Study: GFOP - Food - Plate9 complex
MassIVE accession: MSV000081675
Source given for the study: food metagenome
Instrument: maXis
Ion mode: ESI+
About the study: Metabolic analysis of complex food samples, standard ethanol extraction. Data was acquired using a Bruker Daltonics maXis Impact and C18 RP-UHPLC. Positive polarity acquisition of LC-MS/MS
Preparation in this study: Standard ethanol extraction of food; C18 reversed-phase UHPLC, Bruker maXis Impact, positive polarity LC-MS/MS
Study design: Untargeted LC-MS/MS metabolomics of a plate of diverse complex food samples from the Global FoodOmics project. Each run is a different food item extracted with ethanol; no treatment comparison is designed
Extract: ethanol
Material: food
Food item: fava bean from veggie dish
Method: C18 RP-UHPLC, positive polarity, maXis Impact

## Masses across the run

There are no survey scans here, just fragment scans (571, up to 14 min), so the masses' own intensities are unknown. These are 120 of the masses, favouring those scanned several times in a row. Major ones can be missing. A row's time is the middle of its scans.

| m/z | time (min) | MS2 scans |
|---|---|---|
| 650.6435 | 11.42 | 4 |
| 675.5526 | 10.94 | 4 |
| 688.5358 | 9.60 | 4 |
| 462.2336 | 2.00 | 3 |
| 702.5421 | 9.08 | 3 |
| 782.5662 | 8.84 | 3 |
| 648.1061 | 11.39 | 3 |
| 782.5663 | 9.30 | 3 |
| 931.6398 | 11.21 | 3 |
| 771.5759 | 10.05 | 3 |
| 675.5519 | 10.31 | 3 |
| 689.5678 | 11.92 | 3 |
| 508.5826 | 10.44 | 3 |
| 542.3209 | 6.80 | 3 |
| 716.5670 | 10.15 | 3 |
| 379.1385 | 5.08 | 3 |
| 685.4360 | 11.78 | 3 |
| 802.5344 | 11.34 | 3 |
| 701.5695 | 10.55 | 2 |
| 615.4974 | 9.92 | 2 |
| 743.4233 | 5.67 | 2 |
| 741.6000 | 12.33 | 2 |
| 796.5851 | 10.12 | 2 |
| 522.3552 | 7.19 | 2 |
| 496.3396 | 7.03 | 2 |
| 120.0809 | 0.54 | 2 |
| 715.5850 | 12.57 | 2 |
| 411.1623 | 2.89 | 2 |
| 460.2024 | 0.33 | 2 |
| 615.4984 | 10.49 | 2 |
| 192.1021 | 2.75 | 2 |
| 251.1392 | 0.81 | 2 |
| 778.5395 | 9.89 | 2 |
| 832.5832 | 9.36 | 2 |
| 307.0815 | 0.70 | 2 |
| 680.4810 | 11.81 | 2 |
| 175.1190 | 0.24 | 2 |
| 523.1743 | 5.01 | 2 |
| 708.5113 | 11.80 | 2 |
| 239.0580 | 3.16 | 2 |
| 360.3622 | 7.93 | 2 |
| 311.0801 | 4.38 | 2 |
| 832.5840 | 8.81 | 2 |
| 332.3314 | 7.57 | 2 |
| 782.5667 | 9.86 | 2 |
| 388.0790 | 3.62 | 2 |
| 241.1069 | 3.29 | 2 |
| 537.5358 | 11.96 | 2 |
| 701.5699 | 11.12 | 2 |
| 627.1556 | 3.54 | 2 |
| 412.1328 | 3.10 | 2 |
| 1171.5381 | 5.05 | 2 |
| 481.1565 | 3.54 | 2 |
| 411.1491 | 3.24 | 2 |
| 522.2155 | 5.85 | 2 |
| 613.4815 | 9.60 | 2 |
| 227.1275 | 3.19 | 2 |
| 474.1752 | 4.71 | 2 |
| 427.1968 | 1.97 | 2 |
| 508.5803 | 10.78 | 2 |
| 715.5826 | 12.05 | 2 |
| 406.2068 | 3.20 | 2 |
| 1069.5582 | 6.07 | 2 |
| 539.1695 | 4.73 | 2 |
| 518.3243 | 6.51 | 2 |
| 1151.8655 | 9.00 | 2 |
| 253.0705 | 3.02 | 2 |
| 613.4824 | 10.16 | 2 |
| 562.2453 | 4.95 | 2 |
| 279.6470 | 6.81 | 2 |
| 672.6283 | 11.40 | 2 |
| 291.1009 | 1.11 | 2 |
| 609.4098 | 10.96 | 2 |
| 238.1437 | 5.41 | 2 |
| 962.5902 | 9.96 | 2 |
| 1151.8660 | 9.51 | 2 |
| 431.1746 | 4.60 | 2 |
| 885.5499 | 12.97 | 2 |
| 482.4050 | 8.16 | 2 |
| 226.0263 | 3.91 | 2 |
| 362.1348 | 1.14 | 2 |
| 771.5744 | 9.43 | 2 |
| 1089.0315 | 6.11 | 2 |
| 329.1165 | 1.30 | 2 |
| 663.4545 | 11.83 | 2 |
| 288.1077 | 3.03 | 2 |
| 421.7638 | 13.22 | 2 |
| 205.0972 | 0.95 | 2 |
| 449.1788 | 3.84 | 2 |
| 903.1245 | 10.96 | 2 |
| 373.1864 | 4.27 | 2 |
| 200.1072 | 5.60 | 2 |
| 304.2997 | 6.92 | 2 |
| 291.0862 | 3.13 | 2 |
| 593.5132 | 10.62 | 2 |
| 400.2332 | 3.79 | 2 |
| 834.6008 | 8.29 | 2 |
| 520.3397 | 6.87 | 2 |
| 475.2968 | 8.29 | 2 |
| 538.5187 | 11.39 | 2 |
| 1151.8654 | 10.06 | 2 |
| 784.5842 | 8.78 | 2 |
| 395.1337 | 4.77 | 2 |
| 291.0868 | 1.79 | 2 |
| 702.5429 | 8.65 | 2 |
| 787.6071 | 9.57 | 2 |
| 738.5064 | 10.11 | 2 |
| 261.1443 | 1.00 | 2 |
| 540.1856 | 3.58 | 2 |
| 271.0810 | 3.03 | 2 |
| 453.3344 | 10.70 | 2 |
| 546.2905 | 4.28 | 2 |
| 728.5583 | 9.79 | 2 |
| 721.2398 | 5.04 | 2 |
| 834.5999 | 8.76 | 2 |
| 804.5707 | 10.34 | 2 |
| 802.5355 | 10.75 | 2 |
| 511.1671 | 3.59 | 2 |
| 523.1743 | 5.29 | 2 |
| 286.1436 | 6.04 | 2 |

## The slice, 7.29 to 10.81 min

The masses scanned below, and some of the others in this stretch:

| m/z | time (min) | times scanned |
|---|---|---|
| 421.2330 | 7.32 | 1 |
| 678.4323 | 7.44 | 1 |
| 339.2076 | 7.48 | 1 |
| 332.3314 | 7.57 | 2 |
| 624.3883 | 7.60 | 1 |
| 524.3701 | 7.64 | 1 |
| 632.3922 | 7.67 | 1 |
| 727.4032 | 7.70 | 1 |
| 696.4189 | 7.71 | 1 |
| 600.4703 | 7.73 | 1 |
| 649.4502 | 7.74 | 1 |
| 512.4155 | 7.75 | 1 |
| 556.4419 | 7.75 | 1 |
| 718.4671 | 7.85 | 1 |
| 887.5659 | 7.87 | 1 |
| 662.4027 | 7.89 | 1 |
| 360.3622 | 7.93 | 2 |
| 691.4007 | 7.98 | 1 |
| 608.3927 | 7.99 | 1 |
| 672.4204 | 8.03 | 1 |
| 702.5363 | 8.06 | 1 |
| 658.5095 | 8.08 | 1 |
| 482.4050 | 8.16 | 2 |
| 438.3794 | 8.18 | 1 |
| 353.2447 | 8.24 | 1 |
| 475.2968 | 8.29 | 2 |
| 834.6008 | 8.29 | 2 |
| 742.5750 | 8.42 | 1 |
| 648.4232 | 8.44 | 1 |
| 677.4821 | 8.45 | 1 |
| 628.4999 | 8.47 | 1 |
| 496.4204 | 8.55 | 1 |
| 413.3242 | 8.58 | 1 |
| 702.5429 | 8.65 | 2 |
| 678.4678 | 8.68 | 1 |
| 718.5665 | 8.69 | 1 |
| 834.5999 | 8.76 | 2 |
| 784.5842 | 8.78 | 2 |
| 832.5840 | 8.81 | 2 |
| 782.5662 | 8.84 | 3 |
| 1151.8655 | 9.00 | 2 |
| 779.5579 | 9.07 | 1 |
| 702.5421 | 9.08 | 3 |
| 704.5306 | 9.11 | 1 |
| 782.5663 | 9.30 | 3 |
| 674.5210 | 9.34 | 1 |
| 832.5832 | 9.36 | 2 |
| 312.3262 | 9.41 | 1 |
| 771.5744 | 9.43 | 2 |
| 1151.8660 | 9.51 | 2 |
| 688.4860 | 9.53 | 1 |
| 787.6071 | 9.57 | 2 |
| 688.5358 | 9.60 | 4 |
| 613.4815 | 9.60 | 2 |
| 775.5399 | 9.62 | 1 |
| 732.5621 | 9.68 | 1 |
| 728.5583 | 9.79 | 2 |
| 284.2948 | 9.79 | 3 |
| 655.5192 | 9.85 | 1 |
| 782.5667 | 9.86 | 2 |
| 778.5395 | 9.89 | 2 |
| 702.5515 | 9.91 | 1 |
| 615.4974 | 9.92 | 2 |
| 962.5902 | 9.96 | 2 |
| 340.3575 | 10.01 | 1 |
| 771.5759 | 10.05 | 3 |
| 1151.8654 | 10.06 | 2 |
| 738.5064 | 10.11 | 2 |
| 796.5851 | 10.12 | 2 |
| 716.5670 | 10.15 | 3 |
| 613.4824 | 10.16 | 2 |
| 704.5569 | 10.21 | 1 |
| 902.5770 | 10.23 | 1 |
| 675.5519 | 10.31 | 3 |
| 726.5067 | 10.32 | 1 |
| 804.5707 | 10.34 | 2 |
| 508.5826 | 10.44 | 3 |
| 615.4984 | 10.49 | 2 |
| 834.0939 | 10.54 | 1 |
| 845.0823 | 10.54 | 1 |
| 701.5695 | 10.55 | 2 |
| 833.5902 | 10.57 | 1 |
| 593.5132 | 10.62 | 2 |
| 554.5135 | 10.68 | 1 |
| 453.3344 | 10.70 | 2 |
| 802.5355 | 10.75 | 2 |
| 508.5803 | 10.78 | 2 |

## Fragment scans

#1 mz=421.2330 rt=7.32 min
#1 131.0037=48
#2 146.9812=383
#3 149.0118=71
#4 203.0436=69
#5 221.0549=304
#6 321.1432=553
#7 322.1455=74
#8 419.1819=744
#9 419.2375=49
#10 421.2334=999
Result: C18H39NaO7P+; most likely C18H39O7P as [M+Na]+. No structure assigned. Class: Organic phosphoric acids and derivatives.
Peak assignments: 421.2334: C18H39NaO7P+ precursor | 321.1432: C12H27NaO6P+ | 221.0549: C6H15NaO5P+ | 203.0436: C6H13NaO4P+ | 146.9812: C2H5NaO4P+
Chance of each structure for C18H39O7P [M+Na]+: 0.16 Tri(butoxyethyl)phosphate, CCCCOCCOP(=O)(OCCOCCCC)OCCOCCCC | 0.84 none of these

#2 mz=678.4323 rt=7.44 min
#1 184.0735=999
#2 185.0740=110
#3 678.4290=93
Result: Best ion formula, uncertain: C34H65NO10P+.
Peak assignments: 678.4290: C34H65NO10P+ precursor | 184.0735: C5H15NO4P+

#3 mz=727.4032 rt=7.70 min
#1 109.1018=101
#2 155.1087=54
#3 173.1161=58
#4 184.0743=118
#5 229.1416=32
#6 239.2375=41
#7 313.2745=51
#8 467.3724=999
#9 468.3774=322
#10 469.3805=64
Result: Fragments with one fitting formula: 109.1018 C8H13+. No formula scored well. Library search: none.

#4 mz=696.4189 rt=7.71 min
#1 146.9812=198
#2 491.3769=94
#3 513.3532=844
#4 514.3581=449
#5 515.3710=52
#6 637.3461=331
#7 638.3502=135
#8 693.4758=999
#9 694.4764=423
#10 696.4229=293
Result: C35H64NNaO9P+; most likely C35H64NO9P as [M+Na]+. No structure assigned.
Peak assignments: 696.4229: C35H64NNaO9P+ precursor | 637.3461: C32H55NaO9P+ | 146.9812: C2H5NaO4P+
Chance of each structure for C35H64NO9P [M+Na]+: 0.06 CCCCCCCCCCCCCCCC(=O)OCC(COP(=O)([O-])OCC[N+](C)(C)C)OC(=O)CCCCCCc1ccco1 (in silico) | 0.94 none of these

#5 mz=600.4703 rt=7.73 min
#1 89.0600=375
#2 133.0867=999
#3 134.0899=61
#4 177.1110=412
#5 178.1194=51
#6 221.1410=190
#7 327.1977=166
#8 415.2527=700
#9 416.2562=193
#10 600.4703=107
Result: Likely Polidocanol, CCCCCCCCCCCCOCCOCCOCCOCCOCCOCCOCCOCCOCCO or a close isomer (C30H62O10, [M+NH4]+). Class: Organooxygen compounds.
Peak assignments: 600.4703: C30H66NO10+ precursor | 415.2527: C18H39O10+ | 221.1410: C13H19NO2+• | 133.0867: C6H13O3+ | 89.0600: C4H9O2+

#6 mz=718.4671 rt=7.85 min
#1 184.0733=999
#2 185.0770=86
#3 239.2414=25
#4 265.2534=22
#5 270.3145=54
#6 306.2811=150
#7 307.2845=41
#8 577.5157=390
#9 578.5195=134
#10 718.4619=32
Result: Best ion formula, uncertain: C37H69NO10P+.
Peak assignments: 718.4619: C37H69NO10P+ precursor | 184.0733: C5H15NO4P+

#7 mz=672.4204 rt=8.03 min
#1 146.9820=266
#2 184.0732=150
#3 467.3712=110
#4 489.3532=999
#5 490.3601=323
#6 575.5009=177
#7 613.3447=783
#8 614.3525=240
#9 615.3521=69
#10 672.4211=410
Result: C33H64NNaO9P+; most likely C33H64NO9P as [M+Na]+. No structure assigned. Class: Glycerophospholipids. Another ion of the same compound would help confirm this.
Peak assignments: 672.4211: C33H64NNaO9P+ precursor | 489.3532: C28H50NaO5+ | 467.3712: C26H52NaO5+ | 146.9820: C2H5NaO4P+

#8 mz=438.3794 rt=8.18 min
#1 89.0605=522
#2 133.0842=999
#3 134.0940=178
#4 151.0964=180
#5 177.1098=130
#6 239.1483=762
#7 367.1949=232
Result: C23H52NO6+; most likely C23H48O6 as [M+NH4]+. No structure assigned. Class: Organooxygen compounds.
Peak assignments: 239.1483: C10H23O6+ | 151.0964: C6H15O4+
Chance of each structure for C23H48O6 [M+NH4]+: 0.13 2-[2-[2-[2-(2-tridecoxyethoxy)ethoxy]ethoxy]ethoxy]ethanol, CCCCCCCCCCCCCOCCOCCOCCOCCOCCO | 0.08 CCCCCCCCCCCC(C)OCCOCCOCCOCCOCCO (in silico) | 0.03 CCCCCCCC(CCCCC)OCCOCCOCCOCCOCCO | 0.76 none of these

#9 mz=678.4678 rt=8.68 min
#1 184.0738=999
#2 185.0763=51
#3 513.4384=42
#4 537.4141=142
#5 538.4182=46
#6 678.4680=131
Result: C35H69NO9P+; most likely C35H68NO9P as [M+H]+. No structure assigned. Class: Glycerophospholipids.
Peak assignments: 678.4680: C35H69NO9P+ precursor | 537.4141: C32H57O6+ | 184.0738: C5H15NO4P+

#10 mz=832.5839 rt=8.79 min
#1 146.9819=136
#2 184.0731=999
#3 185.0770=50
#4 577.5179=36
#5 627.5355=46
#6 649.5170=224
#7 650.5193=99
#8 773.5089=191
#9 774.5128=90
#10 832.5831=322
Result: Best ion formula, uncertain: C46H84NNaO8P+. Class: Glycerophospholipids.
Peak assignments: 832.5831: C46H84NNaO8P+ precursor | 773.5089: C43H75NaO8P+ | 146.9819: C2H5NaO4P+

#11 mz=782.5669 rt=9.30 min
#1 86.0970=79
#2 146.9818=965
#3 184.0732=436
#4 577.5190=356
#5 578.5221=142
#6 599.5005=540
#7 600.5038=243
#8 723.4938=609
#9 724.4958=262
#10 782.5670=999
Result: C42H82NNaO8P+; most likely C42H82NO8P as [M+Na]+. No structure assigned. Class: Glycerophospholipids.
Peak assignments: 782.5670: C42H82NNaO8P+ precursor | 723.4938: C39H73NaO8P+ | 599.5005: C37H68NaO4+ | 146.9818: C2H5NaO4P+ | 86.0970: C5H12N+

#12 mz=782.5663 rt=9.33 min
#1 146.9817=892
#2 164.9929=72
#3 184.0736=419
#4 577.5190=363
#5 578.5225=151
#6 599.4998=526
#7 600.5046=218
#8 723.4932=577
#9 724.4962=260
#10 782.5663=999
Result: C42H82NNaO8P+; most likely C42H82NO8P as [M+Na]+. No structure assigned. Class: Glycerophospholipids.
Peak assignments: 782.5663: C42H82NNaO8P+ precursor | 723.4932: C39H73NaO8P+ | 599.4998: C37H68NaO4+ | 164.9929: C2H7NaO5P+ | 146.9817: C2H5NaO4P+

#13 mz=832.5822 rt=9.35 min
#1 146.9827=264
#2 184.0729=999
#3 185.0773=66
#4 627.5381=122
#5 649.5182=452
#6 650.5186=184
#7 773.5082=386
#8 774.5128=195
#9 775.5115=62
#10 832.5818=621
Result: Best ion formula, uncertain: C46H84NNaO8P+. Class: Glycerophospholipids.
Peak assignments: 832.5818: C46H84NNaO8P+ precursor | 773.5082: C43H75NaO8P+ | 146.9827: C2H5NaO4P+

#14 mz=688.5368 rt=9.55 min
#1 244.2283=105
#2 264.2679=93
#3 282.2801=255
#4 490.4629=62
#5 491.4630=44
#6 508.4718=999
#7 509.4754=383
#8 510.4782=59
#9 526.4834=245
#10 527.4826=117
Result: A weak lead: HexCer 32:1;O3, C38H73NO9, [M+H]+.
Peak assignments: 527.4826: C36H63O2+ | 526.4834: C32H64NO4+ | 508.4718: C32H62NO3+ | 491.4630: C36H59+ | 490.4629: C32H60NO2+ | 282.2801: C18H36NO+ | 264.2679: C18H34N+ | 244.2283: C14H30NO2+

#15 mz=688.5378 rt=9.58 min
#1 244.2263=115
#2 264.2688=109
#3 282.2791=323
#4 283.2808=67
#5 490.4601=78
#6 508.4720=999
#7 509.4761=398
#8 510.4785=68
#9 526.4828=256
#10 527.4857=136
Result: A weak lead: HexCer 32:1;O3, C38H73NO9, [M+H]+.
Peak assignments: 526.4828: C32H64NO4+ | 508.4720: C32H62NO3+ | 490.4601: C32H60NO2+ | 282.2791: C18H36NO+ | 264.2688: C18H34N+ | 244.2263: C14H30NO2+

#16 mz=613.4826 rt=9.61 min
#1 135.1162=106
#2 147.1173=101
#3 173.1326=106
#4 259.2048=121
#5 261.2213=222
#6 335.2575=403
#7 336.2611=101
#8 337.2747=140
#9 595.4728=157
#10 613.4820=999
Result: C39H65O5+; most likely C39H64O5 as [M+H]+. No structure assigned. Class: Glycerolipids.
Peak assignments: 613.4820: C39H65O5+ precursor | 595.4728: C39H63O4+ | 337.2747: C21H37O3+ | 335.2575: C21H35O3+ | 261.2213: C18H29O+ | 259.2048: C18H27O+ | 173.1326: C13H17+ | 147.1173: C11H15+ | 135.1162: C10H15+

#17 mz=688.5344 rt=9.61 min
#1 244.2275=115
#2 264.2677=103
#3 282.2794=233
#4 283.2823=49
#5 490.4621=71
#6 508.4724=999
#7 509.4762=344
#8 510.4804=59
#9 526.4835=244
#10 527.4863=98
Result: A weak lead: HexCer 32:1;O3, C38H73NO9, [M+H]+.
Peak assignments: 526.4835: C32H64NO4+ | 508.4724: C32H62NO3+ | 490.4621: C32H60NO2+ | 282.2794: C18H36NO+ | 264.2677: C18H34N+ | 244.2275: C14H30NO2+

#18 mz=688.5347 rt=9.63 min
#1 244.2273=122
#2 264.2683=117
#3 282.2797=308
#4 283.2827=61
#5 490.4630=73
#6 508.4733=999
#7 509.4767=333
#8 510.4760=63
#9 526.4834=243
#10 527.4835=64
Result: A weak lead: HexCer 32:1;O3, C38H73NO9, [M+H]+.
Peak assignments: 527.4835: C36H63O2+ | 526.4834: C32H64NO4+ | 508.4733: C32H62NO3+ | 490.4630: C32H60NO2+ | 282.2797: C18H36NO+ | 264.2683: C18H34N+ | 244.2273: C14H30NO2+

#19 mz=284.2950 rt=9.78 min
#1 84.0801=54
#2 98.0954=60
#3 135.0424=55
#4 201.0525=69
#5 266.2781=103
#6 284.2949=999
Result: C18H38NO+; most likely C18H37NO as [M+H]+. No structure assigned.

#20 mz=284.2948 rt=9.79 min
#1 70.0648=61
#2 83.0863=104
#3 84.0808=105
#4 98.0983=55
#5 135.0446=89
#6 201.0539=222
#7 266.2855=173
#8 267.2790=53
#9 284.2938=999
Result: C18H38NO+; most likely C18H37NO as [M+H]+. No structure assigned.
Peak assignments: 284.2938: C18H38NO+ precursor | 266.2855: C18H36N+ | 84.0808: C5H10N+ | 83.0863: C6H11+ | 70.0648: C4H8N+

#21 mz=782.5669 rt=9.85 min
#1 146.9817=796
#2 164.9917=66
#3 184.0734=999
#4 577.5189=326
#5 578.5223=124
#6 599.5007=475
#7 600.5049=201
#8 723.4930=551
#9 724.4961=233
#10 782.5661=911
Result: Composition C42H82NNaO8P+; not identified further. Class: Glycerophospholipids.
Peak assignments: 782.5661: C42H82NNaO8P+ precursor | 723.4930: C39H73NaO8P+ | 599.5007: C37H68NaO4+ | 164.9917: C2H7NaO5P+ | 146.9817: C2H5NaO4P+

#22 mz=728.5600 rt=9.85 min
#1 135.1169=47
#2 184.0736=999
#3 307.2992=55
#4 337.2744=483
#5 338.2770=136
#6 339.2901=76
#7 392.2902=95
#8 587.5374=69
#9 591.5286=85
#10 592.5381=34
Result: Composition C41H79NO7P+; not identified further. Class: Glycerophospholipids.
Peak assignments: 339.2901: C21H39O3+ | 337.2744: C21H37O3+ | 307.2992: C21H39O+ | 184.0736: C5H15NO4P+ | 135.1169: C10H15+

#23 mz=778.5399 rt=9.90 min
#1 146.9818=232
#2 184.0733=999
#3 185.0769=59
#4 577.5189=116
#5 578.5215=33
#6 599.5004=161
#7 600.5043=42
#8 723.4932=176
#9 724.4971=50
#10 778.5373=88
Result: Lipid PC 36:6 (C44H76NO8P, [M+H]+); chains and positions are not fixed.
Peak assignments: 778.5373: C44H77NO8P+ precursor | 723.4932: C41H72O8P+ | 577.5189: C37H69O4+ | 184.0733: C5H15NO4P+

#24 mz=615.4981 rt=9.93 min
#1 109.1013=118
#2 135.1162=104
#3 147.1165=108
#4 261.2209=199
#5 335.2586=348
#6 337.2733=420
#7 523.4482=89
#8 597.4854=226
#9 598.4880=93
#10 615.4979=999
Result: Best ion formula, uncertain: C39H67O5+.
Peak assignments: 615.4979: C39H67O5+ precursor | 337.2733: C21H37O3+ | 335.2586: C21H35O3+ | 261.2209: C18H29O+ | 147.1165: C11H15+ | 135.1162: C10H15+ | 109.1013: C8H13+

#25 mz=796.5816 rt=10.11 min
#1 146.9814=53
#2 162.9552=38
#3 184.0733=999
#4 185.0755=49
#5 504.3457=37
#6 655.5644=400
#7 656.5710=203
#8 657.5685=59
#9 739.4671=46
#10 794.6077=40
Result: Composition C45H83NO8P+; not identified further. Class: Glycerophospholipids.
Peak assignments: 655.5644: C43H75O4+ | 184.0733: C5H15NO4P+

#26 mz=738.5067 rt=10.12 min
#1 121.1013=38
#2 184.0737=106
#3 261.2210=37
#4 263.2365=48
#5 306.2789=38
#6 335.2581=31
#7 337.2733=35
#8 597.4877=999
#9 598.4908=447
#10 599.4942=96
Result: Composition C41H73NO8P+; not identified further. Class: Glycerophospholipids.
Peak assignments: 597.4877: C39H65O4+ | 263.2365: C18H31O+ | 184.0737: C5H15NO4P+

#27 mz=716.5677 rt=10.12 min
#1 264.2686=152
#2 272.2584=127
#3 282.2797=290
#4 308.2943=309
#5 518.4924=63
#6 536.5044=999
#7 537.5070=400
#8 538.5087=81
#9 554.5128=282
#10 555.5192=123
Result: C40H78NO9+; most likely C40H77NO9 as [M+H]+. No structure assigned. Class: Sphingolipids.
Peak assignments: 554.5128: C34H68NO4+ | 536.5044: C34H66NO3+ | 518.4924: C34H64NO2+ | 308.2943: C20H38NO+ | 282.2797: C18H36NO+ | 272.2584: C16H34NO2+ | 264.2686: C18H34N+

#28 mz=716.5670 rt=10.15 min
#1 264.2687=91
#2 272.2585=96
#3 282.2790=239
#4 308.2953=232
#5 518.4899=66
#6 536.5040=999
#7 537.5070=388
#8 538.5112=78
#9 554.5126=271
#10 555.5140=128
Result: C40H78NO9+; most likely C40H77NO9 as [M+H]+. No structure assigned. Class: Sphingolipids.
Peak assignments: 554.5126: C34H68NO4+ | 536.5040: C34H66NO3+ | 308.2953: C20H38NO+ | 282.2790: C18H36NO+ | 272.2585: C16H34NO2+ | 264.2687: C18H34N+

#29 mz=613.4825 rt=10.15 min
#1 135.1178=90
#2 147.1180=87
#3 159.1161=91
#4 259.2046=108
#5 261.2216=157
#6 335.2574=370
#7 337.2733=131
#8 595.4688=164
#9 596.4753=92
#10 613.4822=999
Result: C39H65O5+; most likely C39H64O5 as [M+H]+. No structure assigned. Class: Glycerolipids.
Peak assignments: 613.4822: C39H65O5+ precursor | 337.2733: C21H37O3+ | 335.2574: C21H35O3+ | 261.2216: C18H29O+ | 159.1161: C12H15+ | 135.1178: C10H15+

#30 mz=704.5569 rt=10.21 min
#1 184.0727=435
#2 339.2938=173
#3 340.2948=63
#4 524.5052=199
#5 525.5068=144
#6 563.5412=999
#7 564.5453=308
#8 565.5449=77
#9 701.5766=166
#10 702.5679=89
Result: Composition C39H79NO7P+; not identified further. Class: Glycerophospholipids.
Peak assignments: 563.5412: C37H71O3+ | 524.5052: C33H66NO3+ | 339.2938: C24H37N+• | 184.0727: C5H15NO4P+

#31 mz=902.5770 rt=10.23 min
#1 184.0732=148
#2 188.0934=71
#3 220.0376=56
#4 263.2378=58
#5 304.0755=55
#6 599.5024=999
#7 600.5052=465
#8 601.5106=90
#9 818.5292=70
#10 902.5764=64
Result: C47H85NO13P+; most likely C47H84NO13P as [M+H]+. No structure assigned. Class: Glycerophospholipids.
Peak assignments: 902.5764: C47H85NO13P+ precursor | 599.5024: C39H67O4+ | 263.2378: C18H31O+ | 220.0376: C7H11NO5P+ | 184.0732: C5H15NO4P+
Chance of each structure for C47H84NO13P [M+H]+: 0.22 CCCCCC=CCC=CCCCCCCCC(=O)OCC(COP(=O)(O)OCCNCC1(O)OCC(O)C(O)C1O)OC(=O)CCCCCCCC=CCC=CCCCCC (in silico) | 0.78 none of these

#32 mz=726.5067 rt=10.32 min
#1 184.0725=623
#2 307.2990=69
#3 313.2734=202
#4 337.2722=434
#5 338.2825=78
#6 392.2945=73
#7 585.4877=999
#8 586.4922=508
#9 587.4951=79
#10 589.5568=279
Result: Composition C40H73NO8P+; not identified further. Class: Glycerophospholipids.
Peak assignments: 589.5568: C39H73O3+ | 585.4877: C38H65O4+ | 338.2825: C17H41NO3P+ | 313.2734: C19H37O3+ | 307.2990: C21H39O+ | 184.0725: C5H15NO4P+

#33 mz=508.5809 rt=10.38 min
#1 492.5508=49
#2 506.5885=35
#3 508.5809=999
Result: Composition C35H74N+; not identified further.
Peak assignments: 508.5809: C35H74N+ precursor | 492.5508: C34H70N+

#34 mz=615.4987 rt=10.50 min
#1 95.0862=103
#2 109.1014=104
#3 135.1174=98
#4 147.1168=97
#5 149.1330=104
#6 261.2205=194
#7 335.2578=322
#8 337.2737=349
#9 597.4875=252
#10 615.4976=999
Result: Best ion formula, uncertain: C39H67O5+.
Peak assignments: 615.4976: C39H67O5+ precursor | 597.4875: C39H65O4+ | 337.2737: C21H37O3+ | 335.2578: C21H35O3+ | 261.2205: C18H29O+ | 149.1330: C11H17+ | 147.1168: C11H15+ | 135.1174: C10H15+ | 109.1014: C8H13+ | 95.0862: C7H11+

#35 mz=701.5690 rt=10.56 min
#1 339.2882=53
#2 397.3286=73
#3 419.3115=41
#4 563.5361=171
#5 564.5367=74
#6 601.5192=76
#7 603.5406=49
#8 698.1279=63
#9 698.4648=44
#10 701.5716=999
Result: Best ion formula, uncertain: C42H78NaO6+.

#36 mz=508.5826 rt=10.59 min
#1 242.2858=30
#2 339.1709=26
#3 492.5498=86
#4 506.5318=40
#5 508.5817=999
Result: Best ion formula, uncertain: C35H74N+.

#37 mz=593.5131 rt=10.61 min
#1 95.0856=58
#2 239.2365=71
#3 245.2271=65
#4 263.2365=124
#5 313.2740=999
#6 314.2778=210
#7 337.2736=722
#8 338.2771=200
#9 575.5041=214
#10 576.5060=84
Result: C37H69O5+; most likely C37H68O5 as [M+H]+. No structure assigned. Class: Glycerolipids.
Peak assignments: 575.5041: C37H67O4+ | 337.2736: C21H37O3+ | 313.2740: C19H37O3+ | 263.2365: C18H31O+ | 245.2271: C18H29+ | 239.2365: C16H31O+ | 95.0856: C7H11+

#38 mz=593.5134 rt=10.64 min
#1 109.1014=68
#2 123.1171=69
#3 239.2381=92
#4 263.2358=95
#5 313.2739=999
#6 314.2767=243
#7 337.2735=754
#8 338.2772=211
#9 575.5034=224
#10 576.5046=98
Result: C37H69O5+; most likely C37H68O5 as [M+H]+. No structure assigned. Class: Glycerolipids.
Peak assignments: 575.5034: C37H67O4+ | 337.2735: C21H37O3+ | 313.2739: C19H37O3+ | 239.2381: C16H31O+ | 123.1171: C9H15+ | 109.1014: C8H13+

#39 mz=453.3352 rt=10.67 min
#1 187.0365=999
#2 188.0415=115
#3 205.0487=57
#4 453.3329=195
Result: Best ion formula, uncertain: C28H46NaO3+.
Peak assignments: 453.3329: C28H46NaO3+ precursor | 187.0365: C9H8NaO3+
Chance of each structure for C28H46O3 [M+Na]+: 0.11 Cc1c(O)cc2c(c1C=O)OC(C)(CCCC(C)CCCC(C)CCCC(C)C)CC2 | 0.10 Cc1cc(O)c(C=O)c2c1OC(C)(CCCC(C)CCCC(C)CCCC(C)C)CC2 | 0.06 CC(=O)c1c(O)ccc2c1OC(C)(CCCC(C)CCCC(C)CCCC(C)C)CC2 | 0.04 CC(=O)c1cc2c(cc1O)OC(C)(CCCC(C)CCCC(C)CCCC(C)C)CC2 | 0.69 none of these

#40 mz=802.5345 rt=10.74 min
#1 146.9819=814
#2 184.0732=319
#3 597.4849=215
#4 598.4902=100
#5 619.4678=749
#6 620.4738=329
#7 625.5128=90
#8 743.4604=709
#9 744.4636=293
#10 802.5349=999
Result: C44H78NNaO8P+; most likely C44H78NO8P as [M+Na]+. No structure assigned. Class: Glycerophospholipids.
Peak assignments: 802.5349: C44H78NNaO8P+ precursor | 743.4604: C41H69NaO8P+ | 146.9819: C2H5NaO4P+

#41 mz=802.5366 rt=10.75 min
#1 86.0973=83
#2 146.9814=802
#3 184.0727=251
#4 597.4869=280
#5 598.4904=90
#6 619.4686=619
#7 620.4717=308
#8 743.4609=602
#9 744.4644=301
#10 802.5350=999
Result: Lipid PC 36:5 (C44H78NO8P, [M+Na]+); chains and positions are not fixed.
Peak assignments: 802.5350: C44H78NNaO8P+ precursor | 743.4609: C41H69NaO8P+ | 146.9814: C2H5NaO4P+ | 86.0973: C5H12N+

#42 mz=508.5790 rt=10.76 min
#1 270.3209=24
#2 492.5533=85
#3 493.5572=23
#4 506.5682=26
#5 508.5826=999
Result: Likely inorganic or metal-containing ion.

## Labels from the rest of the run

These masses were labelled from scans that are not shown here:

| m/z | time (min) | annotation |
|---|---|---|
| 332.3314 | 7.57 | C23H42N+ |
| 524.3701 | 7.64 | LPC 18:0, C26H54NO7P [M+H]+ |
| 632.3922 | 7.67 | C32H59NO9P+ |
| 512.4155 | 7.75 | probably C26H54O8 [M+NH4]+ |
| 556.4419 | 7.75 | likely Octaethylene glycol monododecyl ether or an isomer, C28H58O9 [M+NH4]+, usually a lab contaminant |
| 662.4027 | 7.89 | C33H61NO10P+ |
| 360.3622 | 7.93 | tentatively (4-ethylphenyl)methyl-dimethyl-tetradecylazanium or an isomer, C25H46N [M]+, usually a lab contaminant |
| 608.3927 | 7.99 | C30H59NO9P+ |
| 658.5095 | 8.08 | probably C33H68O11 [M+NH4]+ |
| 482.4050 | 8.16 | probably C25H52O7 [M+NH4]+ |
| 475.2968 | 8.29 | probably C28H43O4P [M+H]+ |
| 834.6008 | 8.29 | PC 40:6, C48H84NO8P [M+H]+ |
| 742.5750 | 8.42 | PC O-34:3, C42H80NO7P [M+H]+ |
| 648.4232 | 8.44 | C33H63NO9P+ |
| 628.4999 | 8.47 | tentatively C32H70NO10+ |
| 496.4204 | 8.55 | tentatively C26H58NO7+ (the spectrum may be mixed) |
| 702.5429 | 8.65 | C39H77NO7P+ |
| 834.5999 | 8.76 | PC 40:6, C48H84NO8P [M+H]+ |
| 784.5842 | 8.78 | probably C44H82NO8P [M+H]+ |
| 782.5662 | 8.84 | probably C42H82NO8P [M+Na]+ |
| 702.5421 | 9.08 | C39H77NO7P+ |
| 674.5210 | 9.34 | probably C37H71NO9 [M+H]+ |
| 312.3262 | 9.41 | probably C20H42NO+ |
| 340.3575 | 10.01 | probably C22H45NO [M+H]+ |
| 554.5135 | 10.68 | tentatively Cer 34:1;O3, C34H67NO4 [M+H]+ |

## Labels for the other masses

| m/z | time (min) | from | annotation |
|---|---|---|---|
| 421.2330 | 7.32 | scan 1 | probably C18H39O7P [M+Na]+ |
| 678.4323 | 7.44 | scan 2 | tentatively C34H65NO10P+ |
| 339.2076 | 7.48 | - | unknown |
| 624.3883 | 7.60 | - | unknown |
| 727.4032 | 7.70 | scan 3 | unknown |
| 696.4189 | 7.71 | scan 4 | probably C35H64NO9P [M+Na]+ |
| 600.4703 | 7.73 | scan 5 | likely Polidocanol or an isomer, C30H62O10 [M+NH4]+, usually a lab contaminant |
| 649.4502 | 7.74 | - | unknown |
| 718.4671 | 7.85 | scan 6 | tentatively C37H69NO10P+ |
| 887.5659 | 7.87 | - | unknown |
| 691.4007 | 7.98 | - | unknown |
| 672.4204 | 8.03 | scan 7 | probably C33H64NO9P [M+Na]+ |
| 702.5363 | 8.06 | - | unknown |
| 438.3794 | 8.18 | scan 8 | probably C23H48O6 [M+NH4]+ |
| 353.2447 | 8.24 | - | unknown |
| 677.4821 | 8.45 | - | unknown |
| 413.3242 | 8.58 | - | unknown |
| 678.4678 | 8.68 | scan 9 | probably C35H68NO9P [M+H]+ |
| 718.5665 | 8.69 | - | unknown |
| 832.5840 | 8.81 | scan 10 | tentatively C46H84NNaO8P+ |
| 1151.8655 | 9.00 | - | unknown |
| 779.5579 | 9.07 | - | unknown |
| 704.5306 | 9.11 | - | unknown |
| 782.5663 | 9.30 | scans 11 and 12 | probably C42H82NO8P [M+Na]+ |
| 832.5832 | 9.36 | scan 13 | tentatively C46H84NNaO8P+ |
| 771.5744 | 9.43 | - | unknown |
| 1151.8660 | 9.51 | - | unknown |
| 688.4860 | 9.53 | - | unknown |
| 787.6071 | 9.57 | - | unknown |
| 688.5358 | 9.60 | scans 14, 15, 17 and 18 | tentatively HexCer 32:1;O3, C38H73NO9 [M+H]+ |
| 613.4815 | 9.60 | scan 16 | probably C39H64O5 [M+H]+ |
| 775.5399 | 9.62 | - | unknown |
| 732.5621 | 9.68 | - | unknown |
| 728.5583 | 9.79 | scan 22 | C41H79NO7P+ |
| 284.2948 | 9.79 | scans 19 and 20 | probably C18H37NO [M+H]+ |
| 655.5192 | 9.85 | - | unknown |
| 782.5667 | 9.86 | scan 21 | C42H82NNaO8P+ |
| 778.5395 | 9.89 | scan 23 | PC 36:6, C44H76NO8P [M+H]+ |
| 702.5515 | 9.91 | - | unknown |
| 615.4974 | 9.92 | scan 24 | tentatively C39H67O5+ |
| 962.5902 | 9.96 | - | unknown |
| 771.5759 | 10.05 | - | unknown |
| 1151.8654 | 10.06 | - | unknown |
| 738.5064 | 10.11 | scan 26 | C41H73NO8P+ |
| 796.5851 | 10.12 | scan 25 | C45H83NO8P+ |
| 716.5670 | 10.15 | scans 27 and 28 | probably C40H77NO9 [M+H]+ |
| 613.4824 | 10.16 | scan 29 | probably C39H64O5 [M+H]+ |
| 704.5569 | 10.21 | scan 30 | C39H79NO7P+ |
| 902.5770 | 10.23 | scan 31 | probably C47H84NO13P [M+H]+ |
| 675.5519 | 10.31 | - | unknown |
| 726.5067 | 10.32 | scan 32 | C40H73NO8P+ |
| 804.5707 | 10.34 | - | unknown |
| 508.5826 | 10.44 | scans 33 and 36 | C35H74N+ |
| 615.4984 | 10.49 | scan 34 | tentatively C39H67O5+ |
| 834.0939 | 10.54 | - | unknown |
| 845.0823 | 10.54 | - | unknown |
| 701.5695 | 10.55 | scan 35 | tentatively C42H78NaO6+ |
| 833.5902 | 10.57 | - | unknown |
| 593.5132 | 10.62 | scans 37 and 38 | probably C37H68O5 [M+H]+ |
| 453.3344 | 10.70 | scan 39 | tentatively C28H46NaO3+ |
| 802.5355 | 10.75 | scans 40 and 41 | PC 36:5, C44H78NO8P [M+Na]+ |
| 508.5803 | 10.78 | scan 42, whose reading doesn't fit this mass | unknown |